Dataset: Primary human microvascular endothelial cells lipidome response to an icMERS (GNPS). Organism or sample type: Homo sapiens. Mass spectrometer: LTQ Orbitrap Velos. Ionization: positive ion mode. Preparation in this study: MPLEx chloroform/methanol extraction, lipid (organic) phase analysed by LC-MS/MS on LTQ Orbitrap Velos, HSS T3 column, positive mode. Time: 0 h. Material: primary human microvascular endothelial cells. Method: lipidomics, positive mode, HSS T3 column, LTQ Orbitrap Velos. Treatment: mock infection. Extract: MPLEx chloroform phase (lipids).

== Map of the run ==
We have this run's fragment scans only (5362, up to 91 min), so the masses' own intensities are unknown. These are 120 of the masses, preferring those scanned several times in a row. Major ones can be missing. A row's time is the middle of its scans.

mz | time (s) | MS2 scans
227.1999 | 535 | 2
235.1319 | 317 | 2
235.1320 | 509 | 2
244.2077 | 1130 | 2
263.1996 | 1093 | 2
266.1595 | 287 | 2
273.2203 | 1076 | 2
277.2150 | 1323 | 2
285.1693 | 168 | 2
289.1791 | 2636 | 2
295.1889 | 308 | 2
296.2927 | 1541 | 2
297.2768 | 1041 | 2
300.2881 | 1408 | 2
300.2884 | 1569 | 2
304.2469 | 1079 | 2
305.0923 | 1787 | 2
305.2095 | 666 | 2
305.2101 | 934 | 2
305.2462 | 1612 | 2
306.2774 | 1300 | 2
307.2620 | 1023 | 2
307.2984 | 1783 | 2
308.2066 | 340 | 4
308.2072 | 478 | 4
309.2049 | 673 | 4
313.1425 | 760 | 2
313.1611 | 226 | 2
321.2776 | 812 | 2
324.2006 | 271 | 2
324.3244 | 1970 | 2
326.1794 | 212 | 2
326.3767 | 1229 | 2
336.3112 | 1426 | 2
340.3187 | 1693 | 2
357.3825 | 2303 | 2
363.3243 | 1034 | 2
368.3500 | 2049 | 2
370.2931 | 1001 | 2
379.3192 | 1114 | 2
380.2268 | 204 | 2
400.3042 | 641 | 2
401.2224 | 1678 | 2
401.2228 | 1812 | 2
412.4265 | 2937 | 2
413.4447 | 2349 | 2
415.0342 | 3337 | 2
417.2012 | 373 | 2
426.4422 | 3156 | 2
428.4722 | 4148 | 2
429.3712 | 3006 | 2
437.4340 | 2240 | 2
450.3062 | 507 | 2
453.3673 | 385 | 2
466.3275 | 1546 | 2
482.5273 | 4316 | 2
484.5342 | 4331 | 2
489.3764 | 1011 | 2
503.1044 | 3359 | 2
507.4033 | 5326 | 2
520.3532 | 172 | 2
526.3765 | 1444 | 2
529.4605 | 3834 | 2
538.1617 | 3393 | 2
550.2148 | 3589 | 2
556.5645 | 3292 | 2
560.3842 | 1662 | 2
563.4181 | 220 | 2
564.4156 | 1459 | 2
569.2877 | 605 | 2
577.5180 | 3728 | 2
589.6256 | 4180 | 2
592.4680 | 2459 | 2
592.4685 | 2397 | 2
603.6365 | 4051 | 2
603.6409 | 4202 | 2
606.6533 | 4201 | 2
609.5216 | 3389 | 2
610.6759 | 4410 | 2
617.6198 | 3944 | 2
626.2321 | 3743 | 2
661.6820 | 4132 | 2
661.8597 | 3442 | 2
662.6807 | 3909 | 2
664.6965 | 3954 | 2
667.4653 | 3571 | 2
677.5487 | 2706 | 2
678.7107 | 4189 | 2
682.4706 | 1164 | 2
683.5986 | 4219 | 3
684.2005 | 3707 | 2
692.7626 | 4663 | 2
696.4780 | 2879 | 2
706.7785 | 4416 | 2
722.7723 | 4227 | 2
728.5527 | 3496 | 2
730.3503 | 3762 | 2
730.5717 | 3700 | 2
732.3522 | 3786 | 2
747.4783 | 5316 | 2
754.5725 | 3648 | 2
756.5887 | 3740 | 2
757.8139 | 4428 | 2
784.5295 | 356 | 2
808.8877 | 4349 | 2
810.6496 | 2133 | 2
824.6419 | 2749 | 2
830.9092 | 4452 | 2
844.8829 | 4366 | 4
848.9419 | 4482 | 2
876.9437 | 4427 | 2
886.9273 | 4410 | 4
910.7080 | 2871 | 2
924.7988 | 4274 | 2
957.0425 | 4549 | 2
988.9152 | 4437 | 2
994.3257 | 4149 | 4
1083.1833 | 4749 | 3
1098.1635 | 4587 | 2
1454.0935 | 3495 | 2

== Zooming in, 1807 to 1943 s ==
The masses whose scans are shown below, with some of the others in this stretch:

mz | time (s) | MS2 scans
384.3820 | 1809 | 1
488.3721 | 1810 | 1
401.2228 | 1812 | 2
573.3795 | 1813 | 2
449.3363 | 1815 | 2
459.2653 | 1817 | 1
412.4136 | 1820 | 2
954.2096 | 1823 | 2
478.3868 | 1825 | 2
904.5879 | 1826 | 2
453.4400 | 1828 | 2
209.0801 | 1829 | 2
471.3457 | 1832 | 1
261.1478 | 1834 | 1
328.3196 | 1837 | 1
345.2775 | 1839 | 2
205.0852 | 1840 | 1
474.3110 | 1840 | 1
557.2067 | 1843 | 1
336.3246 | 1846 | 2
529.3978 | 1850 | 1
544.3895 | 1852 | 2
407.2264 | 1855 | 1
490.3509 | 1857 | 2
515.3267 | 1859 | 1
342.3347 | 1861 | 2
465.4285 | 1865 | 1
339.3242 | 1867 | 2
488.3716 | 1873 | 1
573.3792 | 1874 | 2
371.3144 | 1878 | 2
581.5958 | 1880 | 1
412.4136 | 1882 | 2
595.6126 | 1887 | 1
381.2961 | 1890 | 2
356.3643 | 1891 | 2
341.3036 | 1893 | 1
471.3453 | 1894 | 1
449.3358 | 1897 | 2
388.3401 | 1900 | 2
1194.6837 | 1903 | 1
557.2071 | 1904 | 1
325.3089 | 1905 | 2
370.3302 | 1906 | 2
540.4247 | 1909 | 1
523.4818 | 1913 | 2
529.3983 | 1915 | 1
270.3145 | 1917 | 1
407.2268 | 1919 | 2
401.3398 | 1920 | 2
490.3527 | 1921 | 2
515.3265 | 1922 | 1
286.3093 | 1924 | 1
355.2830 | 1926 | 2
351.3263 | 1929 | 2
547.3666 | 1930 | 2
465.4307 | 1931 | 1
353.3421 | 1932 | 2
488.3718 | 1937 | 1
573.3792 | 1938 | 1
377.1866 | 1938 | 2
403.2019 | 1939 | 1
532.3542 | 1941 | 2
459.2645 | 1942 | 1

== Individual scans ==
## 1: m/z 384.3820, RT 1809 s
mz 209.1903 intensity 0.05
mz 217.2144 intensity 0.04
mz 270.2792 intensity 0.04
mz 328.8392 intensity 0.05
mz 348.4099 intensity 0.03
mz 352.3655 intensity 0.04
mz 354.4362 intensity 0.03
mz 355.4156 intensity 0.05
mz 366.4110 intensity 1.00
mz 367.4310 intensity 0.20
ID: Tentative composition C24H50NO2+. Much of the strong signal is not assigned to this ion.

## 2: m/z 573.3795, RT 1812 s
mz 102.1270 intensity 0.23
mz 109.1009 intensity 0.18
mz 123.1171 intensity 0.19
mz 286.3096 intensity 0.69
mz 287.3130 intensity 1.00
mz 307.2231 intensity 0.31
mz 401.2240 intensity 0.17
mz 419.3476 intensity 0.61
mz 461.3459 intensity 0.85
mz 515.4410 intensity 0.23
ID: Fragments with one fitting formula: 123.1171 C9H15+, 109.1009 C8H13+, 102.1270 C6H16N+.

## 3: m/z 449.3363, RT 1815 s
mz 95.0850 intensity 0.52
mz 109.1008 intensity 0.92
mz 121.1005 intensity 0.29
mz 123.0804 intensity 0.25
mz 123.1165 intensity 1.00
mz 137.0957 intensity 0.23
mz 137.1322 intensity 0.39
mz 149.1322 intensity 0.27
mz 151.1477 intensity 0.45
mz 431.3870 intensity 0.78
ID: Fragments with one fitting formula: 151.1477 C11H19+, 149.1322 C11H17+, 137.1322 C10H17+, 123.1165 C9H15+, 123.0804 C8H11O+, 121.1005 C9H13+, 109.1008 C8H13+, 95.0850 C7H11+.

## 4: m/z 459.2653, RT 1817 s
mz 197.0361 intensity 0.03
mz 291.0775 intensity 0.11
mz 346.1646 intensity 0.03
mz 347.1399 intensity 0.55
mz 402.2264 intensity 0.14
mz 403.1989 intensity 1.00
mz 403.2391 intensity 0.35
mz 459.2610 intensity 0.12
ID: Tentative formulas, best first: C29H35N2O3+, score 0.20.

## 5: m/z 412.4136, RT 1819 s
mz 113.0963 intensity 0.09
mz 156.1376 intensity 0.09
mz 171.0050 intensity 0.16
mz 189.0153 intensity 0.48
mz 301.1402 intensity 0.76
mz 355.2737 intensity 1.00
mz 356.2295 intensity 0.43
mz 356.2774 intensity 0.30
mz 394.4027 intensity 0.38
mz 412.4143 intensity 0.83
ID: Tentative composition C26H54NO2+. This scan alone may not settle the call.

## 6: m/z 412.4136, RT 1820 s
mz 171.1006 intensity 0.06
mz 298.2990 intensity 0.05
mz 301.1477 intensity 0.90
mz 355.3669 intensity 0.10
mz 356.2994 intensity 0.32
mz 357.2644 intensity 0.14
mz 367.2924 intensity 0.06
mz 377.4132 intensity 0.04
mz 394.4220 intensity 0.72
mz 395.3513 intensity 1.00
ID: Tentative composition C26H54NO2+. Much of the strong signal is not assigned to this ion.

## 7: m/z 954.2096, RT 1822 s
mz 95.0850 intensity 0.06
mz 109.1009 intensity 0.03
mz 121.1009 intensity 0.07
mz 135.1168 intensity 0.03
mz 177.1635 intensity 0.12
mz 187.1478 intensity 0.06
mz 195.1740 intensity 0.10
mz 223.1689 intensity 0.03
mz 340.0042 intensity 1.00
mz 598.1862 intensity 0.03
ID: Fragments with one fitting formula: 121.1009 C9H13+, 95.0850 C7H11+.

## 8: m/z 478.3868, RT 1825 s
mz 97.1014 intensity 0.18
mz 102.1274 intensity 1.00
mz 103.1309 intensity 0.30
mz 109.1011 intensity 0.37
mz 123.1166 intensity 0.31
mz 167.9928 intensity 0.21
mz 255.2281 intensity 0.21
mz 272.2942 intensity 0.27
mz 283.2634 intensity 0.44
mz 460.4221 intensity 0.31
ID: Tentative composition C29H52NO4+. Confidence 0.79.
Peak assignments: 283.2634 C18H35O2+; 272.2942 C17H38NO+; 123.1166 C9H15+; 109.1011 C8H13+; 102.1274 C6H16N+; 97.1014 C7H13+

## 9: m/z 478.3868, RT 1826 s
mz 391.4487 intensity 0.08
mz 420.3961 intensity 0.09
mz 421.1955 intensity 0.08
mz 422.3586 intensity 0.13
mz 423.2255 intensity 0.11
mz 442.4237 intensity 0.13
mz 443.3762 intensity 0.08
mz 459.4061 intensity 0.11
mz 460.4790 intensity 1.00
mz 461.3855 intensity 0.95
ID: Tentative composition C29H52NO4+.

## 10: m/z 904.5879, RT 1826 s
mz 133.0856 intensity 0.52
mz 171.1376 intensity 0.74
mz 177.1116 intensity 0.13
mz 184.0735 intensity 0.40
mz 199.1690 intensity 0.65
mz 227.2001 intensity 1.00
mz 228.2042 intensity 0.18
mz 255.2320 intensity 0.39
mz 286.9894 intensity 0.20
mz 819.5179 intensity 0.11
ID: Tentative composition C47H87NO13P+. This scan alone may not settle the call. Confidence 0.73.
Peak assignments: 819.5179 C46H76O10P+; 255.2320 C16H31O2+; 227.2001 C14H27O2+; 199.1690 C12H23O2+; 184.0735 C5H15NO4P+; 171.1376 C10H19O2+

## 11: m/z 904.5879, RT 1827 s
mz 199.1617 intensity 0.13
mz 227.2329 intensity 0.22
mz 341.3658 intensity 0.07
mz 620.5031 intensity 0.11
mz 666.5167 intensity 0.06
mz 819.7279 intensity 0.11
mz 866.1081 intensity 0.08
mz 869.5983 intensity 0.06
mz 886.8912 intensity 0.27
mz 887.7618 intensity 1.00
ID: Tentative composition C47H87NO13P+. Much of the strong signal is not assigned to this ion.

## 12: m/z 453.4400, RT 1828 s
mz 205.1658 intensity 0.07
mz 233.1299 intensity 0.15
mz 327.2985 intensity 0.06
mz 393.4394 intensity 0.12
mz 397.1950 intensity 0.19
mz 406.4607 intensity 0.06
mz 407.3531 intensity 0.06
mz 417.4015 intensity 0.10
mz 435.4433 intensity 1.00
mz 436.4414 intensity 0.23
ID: Ion formula C28H57N2O2+; adduct and structure open. This scan alone may not settle the call. Much of the strong signal is not assigned to this ion.

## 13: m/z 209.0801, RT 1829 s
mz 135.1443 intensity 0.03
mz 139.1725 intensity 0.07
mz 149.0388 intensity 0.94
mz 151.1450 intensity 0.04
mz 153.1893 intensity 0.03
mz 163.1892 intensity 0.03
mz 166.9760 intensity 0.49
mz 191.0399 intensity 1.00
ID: Ion formula C11H13O4+; adduct and structure open. This scan alone may not settle the call. Much of the strong signal is not assigned to this ion.

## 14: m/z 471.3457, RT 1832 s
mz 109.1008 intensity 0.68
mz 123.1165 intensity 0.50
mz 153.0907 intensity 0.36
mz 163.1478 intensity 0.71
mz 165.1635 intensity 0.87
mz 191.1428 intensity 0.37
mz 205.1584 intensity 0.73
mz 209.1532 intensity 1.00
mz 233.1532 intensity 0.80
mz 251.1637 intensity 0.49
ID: Ion C30H47O4+, likely [M+H]+ of C30H46O4; structure open. Confidence 0.81.
Peak assignments: 251.1637 C15H23O3+; 233.1532 C15H21O2+; 209.1532 C13H21O2+; 205.1584 C14H21O+; 191.1428 C13H19O+; 165.1635 C12H21+; 163.1478 C12H19+; 153.0907 C9H13O2+; 123.1165 C9H15+; 109.1008 C8H13+

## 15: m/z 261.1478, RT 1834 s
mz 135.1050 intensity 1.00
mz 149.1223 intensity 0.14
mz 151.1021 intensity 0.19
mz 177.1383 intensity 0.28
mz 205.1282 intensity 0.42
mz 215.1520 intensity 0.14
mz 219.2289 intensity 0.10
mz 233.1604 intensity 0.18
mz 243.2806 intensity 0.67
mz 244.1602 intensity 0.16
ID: Tentative composition C16H21O3+. This scan alone may not settle the call. Much of the strong signal is not assigned to this ion.

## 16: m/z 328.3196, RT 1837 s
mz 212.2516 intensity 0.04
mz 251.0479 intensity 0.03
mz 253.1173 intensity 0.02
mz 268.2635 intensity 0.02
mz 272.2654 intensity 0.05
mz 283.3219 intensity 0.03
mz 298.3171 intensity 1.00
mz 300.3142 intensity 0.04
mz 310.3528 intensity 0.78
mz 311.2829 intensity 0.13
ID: Tentative composition C20H42NO2+. This scan alone may not settle the call. Much of the strong signal is not assigned to this ion.

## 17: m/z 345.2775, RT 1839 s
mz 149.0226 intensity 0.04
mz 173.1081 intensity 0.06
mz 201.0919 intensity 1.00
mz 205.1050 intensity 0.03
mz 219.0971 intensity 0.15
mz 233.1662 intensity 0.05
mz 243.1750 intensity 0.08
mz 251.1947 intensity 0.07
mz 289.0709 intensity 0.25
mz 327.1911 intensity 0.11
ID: Ion formula C23H37O2+; adduct and structure open. This scan alone may not settle the call. Much of the strong signal is not assigned to this ion.

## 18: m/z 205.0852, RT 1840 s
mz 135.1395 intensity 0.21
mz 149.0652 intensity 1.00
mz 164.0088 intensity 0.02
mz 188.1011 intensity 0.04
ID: Tentative composition C12H13O3+. This scan alone may not settle the call. Much of the strong signal is not assigned to this ion.

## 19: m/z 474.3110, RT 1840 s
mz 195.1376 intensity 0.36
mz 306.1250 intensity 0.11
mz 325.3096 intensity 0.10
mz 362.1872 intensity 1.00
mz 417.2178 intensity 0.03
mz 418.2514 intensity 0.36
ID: Tentative formulas, best first: C28H45NO3P+, score 0.16.

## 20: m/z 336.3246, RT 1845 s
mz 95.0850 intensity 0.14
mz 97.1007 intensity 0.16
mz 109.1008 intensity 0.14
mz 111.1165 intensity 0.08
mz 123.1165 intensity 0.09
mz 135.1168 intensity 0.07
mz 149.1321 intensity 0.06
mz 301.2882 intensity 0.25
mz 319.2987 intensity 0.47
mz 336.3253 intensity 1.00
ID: A weak lead: FA 22:2 amide, C22H41NO, [M+H]+. Confidence 0.79.
Peak assignments: 336.3253 C22H42NO+ precursor; 319.2987 C22H39O+ (loss of NH3); 301.2882 C22H37+ (loss of H2O + NH3); 149.1321 C11H17+; 135.1168 C10H15+; 123.1165 C9H15+; 111.1165 C8H15+; 109.1008 C8H13+; 97.1007 C7H13+; 95.0850 C7H11+

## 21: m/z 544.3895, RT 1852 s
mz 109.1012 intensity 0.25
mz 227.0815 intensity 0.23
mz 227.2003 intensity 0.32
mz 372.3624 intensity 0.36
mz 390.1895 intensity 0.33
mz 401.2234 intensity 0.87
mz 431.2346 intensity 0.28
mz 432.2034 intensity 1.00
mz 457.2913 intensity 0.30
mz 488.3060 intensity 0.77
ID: Fragments with one fitting formula: 109.1012 C8H13+.

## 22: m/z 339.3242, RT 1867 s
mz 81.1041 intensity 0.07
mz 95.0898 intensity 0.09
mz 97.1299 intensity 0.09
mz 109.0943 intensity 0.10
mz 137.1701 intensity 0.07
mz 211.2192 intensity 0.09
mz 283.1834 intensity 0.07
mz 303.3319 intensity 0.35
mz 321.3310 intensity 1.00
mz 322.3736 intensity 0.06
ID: Ion formula C22H43O2+; adduct and structure open. This scan alone may not settle the call. Much of the strong signal is not assigned to this ion.

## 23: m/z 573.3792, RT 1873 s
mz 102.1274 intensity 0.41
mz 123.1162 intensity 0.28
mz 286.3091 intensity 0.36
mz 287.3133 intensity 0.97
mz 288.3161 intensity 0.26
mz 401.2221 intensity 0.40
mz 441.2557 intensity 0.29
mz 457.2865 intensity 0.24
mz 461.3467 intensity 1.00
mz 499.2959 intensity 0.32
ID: Fragments with one fitting formula: 123.1162 C9H15+, 102.1274 C6H16N+.

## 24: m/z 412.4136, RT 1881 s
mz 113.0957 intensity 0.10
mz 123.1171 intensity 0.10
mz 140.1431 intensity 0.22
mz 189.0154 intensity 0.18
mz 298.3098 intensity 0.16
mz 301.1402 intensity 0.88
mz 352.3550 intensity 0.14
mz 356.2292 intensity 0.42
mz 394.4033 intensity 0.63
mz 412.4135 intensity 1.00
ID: Tentative composition C26H54NO2+. This scan alone may not settle the call.

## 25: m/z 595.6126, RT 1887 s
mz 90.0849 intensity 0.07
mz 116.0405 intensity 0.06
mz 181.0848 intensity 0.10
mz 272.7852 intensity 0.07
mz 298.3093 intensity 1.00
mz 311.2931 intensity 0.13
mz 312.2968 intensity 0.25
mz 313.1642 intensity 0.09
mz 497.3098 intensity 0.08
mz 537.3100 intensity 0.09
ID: Tentative composition C38H79N2O2+. Confidence 0.81.
Peak assignments: 311.2931 C20H39O2+; 298.3093 C19H40NO+

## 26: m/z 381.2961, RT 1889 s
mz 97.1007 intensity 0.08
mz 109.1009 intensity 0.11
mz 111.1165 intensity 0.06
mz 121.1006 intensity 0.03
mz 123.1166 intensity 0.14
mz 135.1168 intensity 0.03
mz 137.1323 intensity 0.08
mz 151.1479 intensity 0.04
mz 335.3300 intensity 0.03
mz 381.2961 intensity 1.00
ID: Tentative composition C21H42NaO4+. Confidence 0.78.
Peak assignments: 381.2961 C21H42NaO4+ precursor; 151.1479 C11H19+; 137.1323 C10H17+; 135.1168 C10H15+; 123.1166 C9H15+; 121.1006 C9H13+; 111.1165 C8H15+; 109.1009 C8H13+; 97.1007 C7H13+

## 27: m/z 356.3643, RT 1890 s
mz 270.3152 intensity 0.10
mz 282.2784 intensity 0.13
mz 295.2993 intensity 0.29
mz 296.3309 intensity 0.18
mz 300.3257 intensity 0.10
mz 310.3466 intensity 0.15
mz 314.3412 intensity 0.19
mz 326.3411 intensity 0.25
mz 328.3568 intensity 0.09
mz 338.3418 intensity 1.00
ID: Not annotated.

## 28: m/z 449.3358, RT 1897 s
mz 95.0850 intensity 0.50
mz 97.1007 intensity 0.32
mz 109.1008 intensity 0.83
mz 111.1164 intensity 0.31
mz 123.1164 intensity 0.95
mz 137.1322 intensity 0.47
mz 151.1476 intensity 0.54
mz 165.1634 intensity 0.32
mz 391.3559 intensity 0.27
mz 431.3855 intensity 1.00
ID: Fragments with one fitting formula: 165.1634 C12H21+, 151.1476 C11H19+, 137.1322 C10H17+, 123.1164 C9H15+, 111.1164 C8H15+, 109.1008 C8H13+, 97.1007 C7H13+, 95.0850 C7H11+.

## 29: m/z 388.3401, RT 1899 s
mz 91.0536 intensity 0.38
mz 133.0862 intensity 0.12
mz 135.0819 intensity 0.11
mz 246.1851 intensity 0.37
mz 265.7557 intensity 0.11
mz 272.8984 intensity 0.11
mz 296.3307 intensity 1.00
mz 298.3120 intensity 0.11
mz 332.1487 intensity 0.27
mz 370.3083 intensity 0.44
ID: Tentative composition C22H46NO4+. Confidence 0.76.
Peak assignments: 296.3307 C20H42N+ (loss of C2H4O4); 91.0536 C7H7+

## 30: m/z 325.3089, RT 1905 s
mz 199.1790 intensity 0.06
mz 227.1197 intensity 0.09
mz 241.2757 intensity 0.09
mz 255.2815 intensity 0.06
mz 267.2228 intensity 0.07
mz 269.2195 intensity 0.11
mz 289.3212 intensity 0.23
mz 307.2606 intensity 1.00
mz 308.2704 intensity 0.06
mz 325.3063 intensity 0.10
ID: Ion formula C21H41O2+; adduct and structure open. This scan alone may not settle the call. Much of the strong signal is not assigned to this ion.

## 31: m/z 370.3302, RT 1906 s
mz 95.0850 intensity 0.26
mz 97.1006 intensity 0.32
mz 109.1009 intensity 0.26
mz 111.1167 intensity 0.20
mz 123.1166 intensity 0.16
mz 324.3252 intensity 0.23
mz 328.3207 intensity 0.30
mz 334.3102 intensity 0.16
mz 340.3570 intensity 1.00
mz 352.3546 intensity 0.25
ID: Ion C22H44NO3+, likely [M+H]+ of C22H43NO3; structure open. Confidence 0.80.
Peak assignments: 334.3102 C22H40NO+ (loss of 2 H2O); 328.3207 C20H42NO2+ (loss of C2H2O); 324.3252 C21H42NO+ (loss of CH2O2); 123.1166 C9H15+; 111.1167 C8H15+; 109.1009 C8H13+; 97.1006 C7H13+; 95.0850 C7H11+

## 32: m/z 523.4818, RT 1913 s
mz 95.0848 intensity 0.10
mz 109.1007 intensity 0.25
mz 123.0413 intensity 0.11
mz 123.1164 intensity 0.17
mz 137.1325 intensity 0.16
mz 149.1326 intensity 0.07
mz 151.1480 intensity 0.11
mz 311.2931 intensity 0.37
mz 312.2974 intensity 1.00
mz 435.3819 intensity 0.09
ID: Fragments with one fitting formula: 151.1480 C11H19+, 149.1326 C11H17+, 137.1325 C10H17+, 123.1164 C9H15+, 109.1007 C8H13+, 95.0848 C7H11+.

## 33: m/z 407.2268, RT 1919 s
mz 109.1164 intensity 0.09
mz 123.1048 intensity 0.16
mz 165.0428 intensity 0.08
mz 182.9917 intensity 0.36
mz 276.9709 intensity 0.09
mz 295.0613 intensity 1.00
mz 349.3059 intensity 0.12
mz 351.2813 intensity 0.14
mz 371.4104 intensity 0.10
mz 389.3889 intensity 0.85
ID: Tentative composition C20H39O4S2+. This scan alone may not settle the call. Much of the strong signal is not assigned to this ion.

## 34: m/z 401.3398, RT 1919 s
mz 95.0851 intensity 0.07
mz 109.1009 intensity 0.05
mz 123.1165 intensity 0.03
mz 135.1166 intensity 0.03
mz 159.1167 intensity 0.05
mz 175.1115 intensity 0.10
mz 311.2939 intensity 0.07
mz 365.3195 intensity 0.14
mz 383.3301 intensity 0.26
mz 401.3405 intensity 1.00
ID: Ion formula C27H45O2+; adduct and structure open. Confidence 1.00. Class: Steroids and steroid derivatives.
Peak assignments: 401.3405 C27H45O2+ precursor; 383.3301 C27H43O+ (loss of H2O); 365.3195 C27H41+ (loss of 2 H2O); 311.2939 C20H39O2+ (loss of C7H6); 175.1115 C12H15O+; 159.1167 C12H15+; 135.1166 C10H15+; 123.1165 C9H15+; 109.1009 C8H13+; 95.0851 C7H11+

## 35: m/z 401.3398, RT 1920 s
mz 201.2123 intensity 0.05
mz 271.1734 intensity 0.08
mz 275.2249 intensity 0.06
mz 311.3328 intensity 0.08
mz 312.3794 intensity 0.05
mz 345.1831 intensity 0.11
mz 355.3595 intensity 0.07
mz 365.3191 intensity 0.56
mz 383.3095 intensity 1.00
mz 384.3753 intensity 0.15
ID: Ion formula C27H45O2+; adduct and structure open. This scan alone may not settle the call. Much of the strong signal is not assigned to this ion.

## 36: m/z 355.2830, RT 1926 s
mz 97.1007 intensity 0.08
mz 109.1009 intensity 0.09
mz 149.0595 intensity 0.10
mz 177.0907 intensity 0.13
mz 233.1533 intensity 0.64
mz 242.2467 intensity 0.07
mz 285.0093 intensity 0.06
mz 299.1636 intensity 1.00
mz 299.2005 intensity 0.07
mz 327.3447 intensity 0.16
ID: Fragments with one fitting formula: 109.1009 C8H13+, 97.1007 C7H13+.

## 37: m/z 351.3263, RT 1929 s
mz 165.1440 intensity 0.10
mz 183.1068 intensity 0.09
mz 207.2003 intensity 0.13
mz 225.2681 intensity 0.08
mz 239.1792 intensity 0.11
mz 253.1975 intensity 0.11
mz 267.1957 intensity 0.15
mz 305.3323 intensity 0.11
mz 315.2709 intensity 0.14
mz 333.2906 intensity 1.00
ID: Ion formula C23H43O2+; adduct and structure open. This scan alone may not settle the call. Much of the strong signal is not assigned to this ion.

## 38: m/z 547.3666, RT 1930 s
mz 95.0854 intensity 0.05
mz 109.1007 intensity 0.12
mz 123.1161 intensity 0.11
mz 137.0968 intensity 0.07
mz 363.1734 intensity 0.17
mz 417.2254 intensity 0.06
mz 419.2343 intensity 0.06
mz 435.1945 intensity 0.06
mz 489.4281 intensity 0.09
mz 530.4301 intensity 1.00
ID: Fragments with one fitting formula: 123.1161 C9H15+, 109.1007 C8H13+, 95.0854 C7H11+.

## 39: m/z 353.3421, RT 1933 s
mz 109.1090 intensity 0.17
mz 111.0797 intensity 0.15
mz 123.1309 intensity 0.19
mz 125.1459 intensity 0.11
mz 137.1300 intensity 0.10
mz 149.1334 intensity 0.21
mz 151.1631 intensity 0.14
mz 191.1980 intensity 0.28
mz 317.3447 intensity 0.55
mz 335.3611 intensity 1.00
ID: Ion formula C23H45O2+; adduct and structure open. This scan alone may not settle the call. Much of the strong signal is not assigned to this ion.

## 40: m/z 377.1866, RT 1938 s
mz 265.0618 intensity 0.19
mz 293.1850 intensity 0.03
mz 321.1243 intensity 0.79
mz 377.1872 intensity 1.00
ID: Tentative composition C21H30O4P+. Confidence 0.65. Class: Organic phosphoric acids and derivatives.
Possible structures for C21H29O4P [M+H]+ (probability): bis(4-tert-butylphenyl) methyl phosphate, COP(=O)(Oc1ccc(C(C)(C)C)cc1)Oc1ccc(C(C)(C)C)cc1, p=0.21; bis(2-tert-butylphenyl) methyl phosphate, COP(=O)(Oc1ccccc1C(C)(C)C)Oc1ccccc1C(C)(C)C, p=0.04; none of these, p=0.75
Peak assignments: 377.1872 C21H30O4P+ precursor; 321.1243 C17H22O4P+ (loss of C4H8); 265.0618 C13H14O4P+

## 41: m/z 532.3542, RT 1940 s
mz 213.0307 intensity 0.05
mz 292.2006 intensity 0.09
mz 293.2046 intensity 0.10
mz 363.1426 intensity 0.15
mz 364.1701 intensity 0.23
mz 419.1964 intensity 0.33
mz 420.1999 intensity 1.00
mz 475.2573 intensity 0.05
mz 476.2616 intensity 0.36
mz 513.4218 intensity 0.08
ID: Tentative composition C31H51NO4P+. This ion alone may not settle the call.

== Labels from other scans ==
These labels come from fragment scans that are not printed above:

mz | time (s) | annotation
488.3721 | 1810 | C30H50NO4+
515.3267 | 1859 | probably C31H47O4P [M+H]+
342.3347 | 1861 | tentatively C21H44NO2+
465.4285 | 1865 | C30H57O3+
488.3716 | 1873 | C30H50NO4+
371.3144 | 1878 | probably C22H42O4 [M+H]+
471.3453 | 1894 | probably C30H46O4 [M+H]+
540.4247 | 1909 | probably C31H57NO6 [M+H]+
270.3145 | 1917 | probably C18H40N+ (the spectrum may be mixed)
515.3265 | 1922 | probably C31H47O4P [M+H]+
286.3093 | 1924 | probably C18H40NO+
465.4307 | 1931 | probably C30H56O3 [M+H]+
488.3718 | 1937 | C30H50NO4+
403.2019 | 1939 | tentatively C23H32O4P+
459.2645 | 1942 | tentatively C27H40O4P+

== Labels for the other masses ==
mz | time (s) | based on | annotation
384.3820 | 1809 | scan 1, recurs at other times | tentatively C24H50NO2+ (the spectrum may be mixed) (perhaps background, or a peak's tail)
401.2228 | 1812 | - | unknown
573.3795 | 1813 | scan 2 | unknown
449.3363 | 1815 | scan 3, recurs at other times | unknown (perhaps background, or a peak's tail)
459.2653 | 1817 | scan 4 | unknown
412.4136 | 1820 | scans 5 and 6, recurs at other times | tentatively C26H54NO2+ (perhaps background, or a peak's tail)
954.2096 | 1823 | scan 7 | unknown
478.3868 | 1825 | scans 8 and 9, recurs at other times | tentatively C29H52NO4+ (perhaps background, or a peak's tail)
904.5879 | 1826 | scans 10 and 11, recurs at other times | tentatively C47H87NO13P+ (perhaps background, or a peak's tail)
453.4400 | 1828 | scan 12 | probably C28H57N2O2+ (the spectrum may be mixed)
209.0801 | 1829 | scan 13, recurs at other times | probably C11H13O4+ (the spectrum may be mixed) (perhaps background, or a peak's tail)
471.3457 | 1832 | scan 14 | probably C30H46O4 [M+H]+
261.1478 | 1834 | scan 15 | tentatively C16H21O3+ (the spectrum may be mixed)
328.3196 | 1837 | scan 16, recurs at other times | tentatively C20H42NO2+ (the spectrum may be mixed) (perhaps background, or a peak's tail)
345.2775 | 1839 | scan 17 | probably C23H37O2+ (the spectrum may be mixed)
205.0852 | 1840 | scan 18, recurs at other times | tentatively C12H13O3+ (the spectrum may be mixed) (perhaps background, or a peak's tail)
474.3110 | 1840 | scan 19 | unknown
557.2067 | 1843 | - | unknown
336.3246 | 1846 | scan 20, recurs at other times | tentatively FA 22:2 amide, C22H41NO [M+H]+, usually a lab contaminant (perhaps background, or a peak's tail)
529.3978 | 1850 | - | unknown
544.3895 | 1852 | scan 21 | unknown
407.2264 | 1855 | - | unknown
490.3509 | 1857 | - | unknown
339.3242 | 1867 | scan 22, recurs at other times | probably C22H43O2+ (the spectrum may be mixed) (perhaps background, or a peak's tail)
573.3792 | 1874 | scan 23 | unknown
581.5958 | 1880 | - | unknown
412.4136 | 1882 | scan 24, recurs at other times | tentatively C26H54NO2+ (perhaps background, or a peak's tail)
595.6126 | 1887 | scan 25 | tentatively C38H79N2O2+
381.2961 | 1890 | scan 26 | tentatively C21H42NaO4+
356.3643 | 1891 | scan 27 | unknown
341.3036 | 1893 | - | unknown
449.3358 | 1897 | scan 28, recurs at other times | unknown (perhaps background, or a peak's tail)
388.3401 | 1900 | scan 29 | tentatively C22H46NO4+
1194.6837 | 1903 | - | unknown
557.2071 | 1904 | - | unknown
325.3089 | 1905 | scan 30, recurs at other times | probably C21H41O2+ (the spectrum may be mixed) (perhaps background, or a peak's tail)
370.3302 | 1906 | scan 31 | probably C22H43NO3 [M+H]+
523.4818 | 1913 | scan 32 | unknown
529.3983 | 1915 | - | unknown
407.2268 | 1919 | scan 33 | tentatively C20H39O4S2+ (the spectrum may be mixed)
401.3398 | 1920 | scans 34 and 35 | C27H45O2+
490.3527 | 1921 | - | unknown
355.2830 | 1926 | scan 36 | unknown
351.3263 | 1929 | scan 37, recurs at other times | probably C23H43O2+ (the spectrum may be mixed) (perhaps background, or a peak's tail)
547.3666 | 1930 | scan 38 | unknown
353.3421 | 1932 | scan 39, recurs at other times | probably C23H45O2+ (the spectrum may be mixed) (perhaps background, or a peak's tail)
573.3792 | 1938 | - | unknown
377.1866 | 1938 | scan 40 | tentatively C21H30O4P+
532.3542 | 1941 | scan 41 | tentatively C31H51NO4P+